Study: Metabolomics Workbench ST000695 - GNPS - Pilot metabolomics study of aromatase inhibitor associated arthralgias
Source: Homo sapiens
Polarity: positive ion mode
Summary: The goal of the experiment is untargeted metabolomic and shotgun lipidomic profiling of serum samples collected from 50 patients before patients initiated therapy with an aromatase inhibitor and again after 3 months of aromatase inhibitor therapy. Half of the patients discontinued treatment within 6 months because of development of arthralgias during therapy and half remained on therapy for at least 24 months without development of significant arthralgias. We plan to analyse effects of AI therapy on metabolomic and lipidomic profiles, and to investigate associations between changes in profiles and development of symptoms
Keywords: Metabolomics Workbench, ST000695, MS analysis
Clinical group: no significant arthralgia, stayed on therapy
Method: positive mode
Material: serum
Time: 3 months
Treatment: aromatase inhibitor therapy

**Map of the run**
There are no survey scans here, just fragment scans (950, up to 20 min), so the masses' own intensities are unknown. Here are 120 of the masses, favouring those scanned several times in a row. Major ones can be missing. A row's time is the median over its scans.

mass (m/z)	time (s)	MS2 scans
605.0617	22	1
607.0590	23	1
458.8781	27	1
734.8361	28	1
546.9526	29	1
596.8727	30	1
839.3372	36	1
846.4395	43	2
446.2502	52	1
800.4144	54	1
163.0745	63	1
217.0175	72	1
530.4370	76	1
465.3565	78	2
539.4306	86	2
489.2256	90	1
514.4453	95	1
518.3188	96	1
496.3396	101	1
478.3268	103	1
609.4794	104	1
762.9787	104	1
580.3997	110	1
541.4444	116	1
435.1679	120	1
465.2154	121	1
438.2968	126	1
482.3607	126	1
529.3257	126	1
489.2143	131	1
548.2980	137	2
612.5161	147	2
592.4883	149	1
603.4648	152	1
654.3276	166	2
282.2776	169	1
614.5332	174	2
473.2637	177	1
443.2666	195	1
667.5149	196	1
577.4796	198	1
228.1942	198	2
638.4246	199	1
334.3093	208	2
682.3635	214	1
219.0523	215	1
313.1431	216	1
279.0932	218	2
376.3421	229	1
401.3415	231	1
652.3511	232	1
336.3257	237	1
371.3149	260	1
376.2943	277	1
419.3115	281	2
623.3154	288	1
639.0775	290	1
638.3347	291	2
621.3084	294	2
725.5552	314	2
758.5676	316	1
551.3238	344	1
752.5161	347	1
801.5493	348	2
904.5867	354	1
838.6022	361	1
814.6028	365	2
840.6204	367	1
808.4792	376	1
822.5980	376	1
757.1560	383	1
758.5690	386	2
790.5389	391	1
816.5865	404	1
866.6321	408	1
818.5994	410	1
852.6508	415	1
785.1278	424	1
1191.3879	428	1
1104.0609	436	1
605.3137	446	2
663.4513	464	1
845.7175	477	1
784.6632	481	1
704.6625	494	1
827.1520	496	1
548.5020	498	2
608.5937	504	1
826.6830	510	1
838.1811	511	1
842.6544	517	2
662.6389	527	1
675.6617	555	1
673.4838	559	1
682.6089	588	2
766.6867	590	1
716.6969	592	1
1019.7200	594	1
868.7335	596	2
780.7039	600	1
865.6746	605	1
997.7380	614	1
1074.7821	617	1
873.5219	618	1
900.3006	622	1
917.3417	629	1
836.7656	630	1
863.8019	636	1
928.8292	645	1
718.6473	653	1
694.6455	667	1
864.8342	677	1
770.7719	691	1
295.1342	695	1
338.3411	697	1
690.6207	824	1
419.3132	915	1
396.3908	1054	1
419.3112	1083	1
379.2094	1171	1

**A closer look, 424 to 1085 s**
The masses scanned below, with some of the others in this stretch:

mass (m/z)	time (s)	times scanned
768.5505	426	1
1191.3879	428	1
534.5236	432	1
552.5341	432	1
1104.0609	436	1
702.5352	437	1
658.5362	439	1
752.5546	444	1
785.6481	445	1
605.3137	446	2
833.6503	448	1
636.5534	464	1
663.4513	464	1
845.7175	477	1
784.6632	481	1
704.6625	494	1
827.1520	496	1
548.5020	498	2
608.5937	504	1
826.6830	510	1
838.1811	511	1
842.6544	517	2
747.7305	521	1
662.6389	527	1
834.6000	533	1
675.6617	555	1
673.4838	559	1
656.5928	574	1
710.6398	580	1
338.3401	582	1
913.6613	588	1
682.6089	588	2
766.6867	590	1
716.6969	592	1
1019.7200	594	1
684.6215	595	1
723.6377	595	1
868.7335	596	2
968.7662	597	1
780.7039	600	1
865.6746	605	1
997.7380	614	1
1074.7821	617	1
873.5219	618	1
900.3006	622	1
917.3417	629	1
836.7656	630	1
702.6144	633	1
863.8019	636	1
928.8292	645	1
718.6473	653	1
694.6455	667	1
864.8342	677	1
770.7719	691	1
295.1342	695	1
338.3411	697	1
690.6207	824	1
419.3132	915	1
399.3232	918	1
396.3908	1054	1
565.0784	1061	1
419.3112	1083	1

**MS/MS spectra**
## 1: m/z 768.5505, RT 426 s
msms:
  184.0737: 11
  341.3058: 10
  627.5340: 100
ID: Ion formula C43H79NO8P+; adduct and structure open.
Peaks:
- 627.5340 = C41H71O4+
- 341.3058 = C21H41O3+
- 184.0737 = C5H15NO4P+

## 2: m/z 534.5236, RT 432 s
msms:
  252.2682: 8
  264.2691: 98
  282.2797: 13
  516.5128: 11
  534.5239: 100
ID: Ion formula C35H68NO2+; adduct and structure open. Class: Sphingolipids.
Peaks:
- 534.5239 = C35H68NO2+ (precursor)
- 516.5128 = C35H66NO+ (loss of H2O)
- 282.2797 = C18H36NO+
- 264.2691 = C18H34N+
- 252.2682 = C17H34N+

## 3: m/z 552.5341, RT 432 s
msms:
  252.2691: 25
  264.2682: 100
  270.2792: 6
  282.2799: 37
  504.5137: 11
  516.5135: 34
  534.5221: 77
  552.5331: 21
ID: The fragments point to ceramide: Cer 18:1;O2/17:0, C35H69NO3, [M+H]+.
Peaks:
- 552.5331 = C35H70NO3+ (precursor)
- 534.5221 = C35H68NO2+ (loss of H2O)
- 516.5135 = C35H66NO+ (loss of 2 H2O)
- 504.5137 = C34H66NO+ (loss of CH4O2)
- 282.2799 = C18H36NO+
- 270.2792 = C17H36NO+
- 264.2682 = C18H34N+
- 252.2691 = C17H34N+

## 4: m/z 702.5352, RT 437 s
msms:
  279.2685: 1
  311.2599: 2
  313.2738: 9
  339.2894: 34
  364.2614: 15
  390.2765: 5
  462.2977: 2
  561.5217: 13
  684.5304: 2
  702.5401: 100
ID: C39H77NO7P+; most likely C39H76NO7P as [M+H]+. No structure assigned.
Peaks:
- 702.5401 = C39H77NO7P+ (precursor)
- 684.5304 = C39H75NO6P+ (loss of H2O)
- 561.5217 = C37H69O3+
- 462.2977 = C23H45NO6P+
- 390.2765 = C20H41NO4P+
- 364.2614 = C18H39NO4P+
- 339.2894 = C21H39O3+
- 313.2738 = C19H37O3+
- 311.2599 = C19H35O3+
- 279.2685 = C19H35O+

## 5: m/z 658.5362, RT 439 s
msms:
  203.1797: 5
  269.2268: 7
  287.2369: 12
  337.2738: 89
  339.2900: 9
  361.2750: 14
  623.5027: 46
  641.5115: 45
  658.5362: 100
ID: DG 18:2_20:4, C41H68O5, [M+NH4]+; diacylglycerol by its class-specific fragments.
Peaks:
- 658.5362 = C41H72NO5+ (precursor)
- 641.5115 = C41H69O5+ (loss of NH3)
- 623.5027 = C41H67O4+ (loss of H2O + NH3)
- 361.2750 = C23H37O3+
- 339.2900 = C21H39O3+
- 337.2738 = C21H37O3+
- 287.2369 = C20H31O+
- 269.2268 = C20H29+
- 203.1797 = C15H23+

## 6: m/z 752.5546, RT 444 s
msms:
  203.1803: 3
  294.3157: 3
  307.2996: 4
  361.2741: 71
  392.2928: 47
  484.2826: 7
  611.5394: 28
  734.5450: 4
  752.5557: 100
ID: [M+H]+ of PE O-38:5, C43H78NO7P.
Peaks:
- 752.5557 = C43H79NO7P+ (precursor)
- 734.5450 = C43H77NO6P+ (loss of H2O)
- 611.5394 = C41H71O3+
- 484.2826 = C25H43NO6P+
- 392.2928 = C20H43NO4P+
- 361.2741 = C23H37O3+
- 307.2996 = C21H39O+
- 294.3157 = C20H40N+
- 203.1803 = C15H23+

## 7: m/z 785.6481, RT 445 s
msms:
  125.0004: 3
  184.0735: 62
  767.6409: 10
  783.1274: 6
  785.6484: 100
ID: Lipid: SM 40:2;O2 (C45H89N2O6P, [M+H]+).
Peaks:
- 785.6484 = C45H90N2O6P+ (precursor)
- 767.6409 = C45H88N2O5P+ (loss of H2O)
- 184.0735 = C5H15NO4P+
- 125.0004 = C2H6O4P+

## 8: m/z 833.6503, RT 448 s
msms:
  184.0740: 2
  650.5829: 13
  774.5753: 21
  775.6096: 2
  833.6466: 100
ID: [M+Na]+ of SM 42:3;O2, C47H91N2O6P.
Peaks:
- 833.6466 = C47H91N2NaO6P+ (precursor)
- 774.5753 = C44H82NNaO6P+ (loss of C3H9N)

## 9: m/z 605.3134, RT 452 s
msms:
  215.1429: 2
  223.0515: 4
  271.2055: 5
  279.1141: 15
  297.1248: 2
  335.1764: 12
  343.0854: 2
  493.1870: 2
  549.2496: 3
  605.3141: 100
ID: Level 2: Bis (2,4-di-tert-butylphenyl) pentaerythritol diphosphite | C33H50O6P2 | [M+H]+ | CC(C)(C)c1ccc(OP2OCC3(CO2)COP(Oc2ccc(C(C)(C)C)cc2C(C)(C)C)OC3)c(C(C)(C)C)c1.
Peaks:
- 605.3141 = C33H51O6P2+ (precursor)
- 271.2055 = C19H27O+
- 215.1429 = C15H19O+

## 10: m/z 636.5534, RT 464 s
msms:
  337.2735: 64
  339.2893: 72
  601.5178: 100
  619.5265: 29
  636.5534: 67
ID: Fragments are those of a diacylglycerol. Mass fits DG 18:1_18:2, C39H70O5, as [M+NH4]+. Double-bond positions are not determined.
Peaks:
- 636.5534 = C39H74NO5+ (precursor)
- 601.5178 = C39H69O4+ (loss of H2O + NH3)
- 339.2893 = C21H39O3+
- 337.2735 = C21H37O3+

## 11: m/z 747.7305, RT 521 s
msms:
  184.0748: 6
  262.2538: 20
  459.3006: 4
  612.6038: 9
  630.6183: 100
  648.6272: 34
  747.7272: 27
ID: Candidate ion formulas, none certain: C48H95N2O3+, score 0.76. If right, neutral C48H94N2O3, [M+H]+. Assuming C48H95N2O3+: peaks explained: 648.6272 C42H82NO3+, 630.6183 C42H80NO2+, 262.2538 C18H32N+. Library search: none.

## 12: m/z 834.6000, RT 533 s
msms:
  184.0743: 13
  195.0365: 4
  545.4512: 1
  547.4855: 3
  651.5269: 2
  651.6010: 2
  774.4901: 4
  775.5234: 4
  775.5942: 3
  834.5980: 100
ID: Likely the lipid PC 40:6 (C48H84NO8P, [M+H]+).
Peaks:
- 834.5980 = C48H85NO8P+ (precursor)
- 184.0743 = C5H15NO4P+

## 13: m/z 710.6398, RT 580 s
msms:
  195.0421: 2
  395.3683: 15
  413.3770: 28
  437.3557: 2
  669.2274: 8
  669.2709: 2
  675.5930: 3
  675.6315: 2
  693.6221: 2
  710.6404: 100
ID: Candidate ion formulas, none certain: C47H84NO3+, score 0.62. Assuming C47H84NO3+: assigned ions: 693.6221 C47H81O3+, 413.3770 C29H49O+, 395.3683 C29H47+. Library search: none.

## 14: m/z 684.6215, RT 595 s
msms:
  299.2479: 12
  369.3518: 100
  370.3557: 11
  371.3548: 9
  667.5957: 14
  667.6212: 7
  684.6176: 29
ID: Likely the lipid CE 18:1;O (C45H78O3, [M+NH4]+).
Peaks:
- 371.3548 = C23H47O3+
- 369.3518 = C27H45+

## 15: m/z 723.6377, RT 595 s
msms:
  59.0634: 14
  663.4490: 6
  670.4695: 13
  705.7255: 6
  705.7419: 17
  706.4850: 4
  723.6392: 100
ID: Ion formula probably C47H83N2O3+. This ion alone may not settle the call.

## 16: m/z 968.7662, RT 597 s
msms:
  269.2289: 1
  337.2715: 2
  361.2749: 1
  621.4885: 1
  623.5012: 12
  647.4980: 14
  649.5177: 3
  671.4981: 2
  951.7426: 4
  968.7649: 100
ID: Tentative: TG 60:12 (C63H98O6, [M+NH4]+).
Peaks:
- 968.7649 = C63H102NO6+ (precursor)
- 951.7426 = C63H99O6+ (loss of NH3)
- 623.5012 = C41H67O4+
- 269.2289 = C20H29+

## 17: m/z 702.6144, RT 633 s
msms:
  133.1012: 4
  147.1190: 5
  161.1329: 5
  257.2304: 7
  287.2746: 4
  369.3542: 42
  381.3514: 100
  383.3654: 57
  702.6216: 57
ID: Tentatively SE 28:1/20:5, CCC=CCC=CCC=CCC=CCC=CCCCC(=O)OC1CCC2(C)C(=CCC3C2CCC2(C)C(C(C)CCC(C)C(C)C)CCC32)C1 or a related isomer (C48H76O2, [M+NH4]+).
Peaks:
- 702.6216 = C48H80NO2+ (precursor)
- 381.3514 = C28H45+
- 369.3542 = C27H45+
- 287.2746 = C21H35+
- 161.1329 = C12H17+
- 133.1012 = C10H13+

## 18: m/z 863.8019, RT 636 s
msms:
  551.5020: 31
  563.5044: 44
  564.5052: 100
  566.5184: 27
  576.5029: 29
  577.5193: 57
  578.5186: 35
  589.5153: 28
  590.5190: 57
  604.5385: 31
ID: Ion formula probably C55H107O6+.

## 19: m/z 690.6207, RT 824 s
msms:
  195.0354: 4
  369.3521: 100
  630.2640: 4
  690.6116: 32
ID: A weak lead: CE 20:4, C47H76O2, [M+NH4]+. A better scan would help confirm this.
Peaks:
- 369.3521 = C27H45+

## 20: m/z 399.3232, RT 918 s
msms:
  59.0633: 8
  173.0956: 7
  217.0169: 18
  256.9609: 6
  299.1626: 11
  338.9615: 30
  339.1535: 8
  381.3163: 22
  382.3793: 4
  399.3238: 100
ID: Ion formula probably C27H43O2+. The call may need more than this one scan.

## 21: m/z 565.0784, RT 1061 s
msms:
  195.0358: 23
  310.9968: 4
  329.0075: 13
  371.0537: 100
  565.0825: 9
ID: Candidate ion formulas, none certain: C27H22N2O8PS+, score 0.09. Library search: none.

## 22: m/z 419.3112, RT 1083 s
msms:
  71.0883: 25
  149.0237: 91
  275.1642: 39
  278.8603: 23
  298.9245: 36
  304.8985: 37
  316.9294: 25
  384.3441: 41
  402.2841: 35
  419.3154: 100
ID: No confident formula. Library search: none.

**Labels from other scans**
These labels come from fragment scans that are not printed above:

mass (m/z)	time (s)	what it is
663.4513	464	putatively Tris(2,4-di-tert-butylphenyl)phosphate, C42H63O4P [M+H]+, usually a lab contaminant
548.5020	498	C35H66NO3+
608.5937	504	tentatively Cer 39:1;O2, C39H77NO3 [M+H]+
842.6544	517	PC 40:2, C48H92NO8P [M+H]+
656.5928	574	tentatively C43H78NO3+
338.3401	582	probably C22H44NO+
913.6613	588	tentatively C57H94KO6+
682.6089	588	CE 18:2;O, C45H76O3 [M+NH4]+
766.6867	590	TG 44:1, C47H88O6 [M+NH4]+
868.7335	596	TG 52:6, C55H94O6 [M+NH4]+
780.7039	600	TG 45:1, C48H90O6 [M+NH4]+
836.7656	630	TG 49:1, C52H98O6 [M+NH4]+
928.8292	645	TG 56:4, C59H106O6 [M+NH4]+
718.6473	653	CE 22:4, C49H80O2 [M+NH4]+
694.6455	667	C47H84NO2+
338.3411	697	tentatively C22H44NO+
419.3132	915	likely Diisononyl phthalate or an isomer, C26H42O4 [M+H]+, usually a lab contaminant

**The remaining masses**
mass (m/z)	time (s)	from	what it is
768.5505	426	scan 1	C43H79NO8P+
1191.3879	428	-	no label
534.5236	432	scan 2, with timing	probably [M+H-H2O]+ of the molecule that gives 552.5341 (Cer 18:1;O2/17:0)
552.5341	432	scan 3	Cer 18:1;O2/17:0, C35H69NO3 [M+H]+
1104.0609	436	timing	probably [2M+H]+ of the molecule that gives 552.5341 (Cer 18:1;O2/17:0)
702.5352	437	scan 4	probably C39H76NO7P [M+H]+
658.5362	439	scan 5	DG 18:2_20:4, C41H68O5 [M+NH4]+
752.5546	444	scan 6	PE O-38:5, C43H78NO7P [M+H]+
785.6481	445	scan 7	SM 40:2;O2, C45H89N2O6P [M+H]+
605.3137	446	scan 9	putatively Bis (2,4-di-tert-butylphenyl) pentaerythritol diphosphite, C33H50O6P2 [M+H]+, usually a lab contaminant
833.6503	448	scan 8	SM 42:3;O2, C47H91N2O6P [M+Na]+
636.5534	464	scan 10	DG 18:1_18:2, C39H70O5 [M+NH4]+
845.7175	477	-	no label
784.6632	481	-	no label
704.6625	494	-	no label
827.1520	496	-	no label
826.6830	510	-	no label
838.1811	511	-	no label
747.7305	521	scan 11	no label
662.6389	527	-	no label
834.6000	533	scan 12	likely PC 40:6, C48H84NO8P [M+H]+
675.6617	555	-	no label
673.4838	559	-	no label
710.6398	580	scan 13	no label
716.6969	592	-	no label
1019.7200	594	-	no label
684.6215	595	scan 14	likely CE 18:1;O, C45H78O3 [M+NH4]+
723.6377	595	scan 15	tentatively C47H83N2O3+
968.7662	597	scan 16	tentatively TG 60:12 or an isomer, C63H98O6 [M+NH4]+
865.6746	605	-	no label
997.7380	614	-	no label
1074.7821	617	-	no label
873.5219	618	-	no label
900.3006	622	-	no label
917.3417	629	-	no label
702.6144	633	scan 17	tentatively SE 28:1/20:5 or an isomer, C48H76O2 [M+NH4]+
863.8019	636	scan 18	tentatively C55H107O6+
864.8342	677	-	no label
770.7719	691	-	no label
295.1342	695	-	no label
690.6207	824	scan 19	tentatively CE 20:4, C47H76O2 [M+NH4]+
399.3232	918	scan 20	tentatively C27H43O2+
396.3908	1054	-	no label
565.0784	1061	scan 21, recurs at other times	no label (perhaps background, or a peak's tail)
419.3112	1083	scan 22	no label

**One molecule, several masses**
- At 432 s, 3 masses probably come from one molecule, Cer 18:1;O2/17:0 (C35H69NO3): 552.5341 [M+H]+, 534.5236 [M+H-H2O]+ and 1104.0609 [2M+H]+.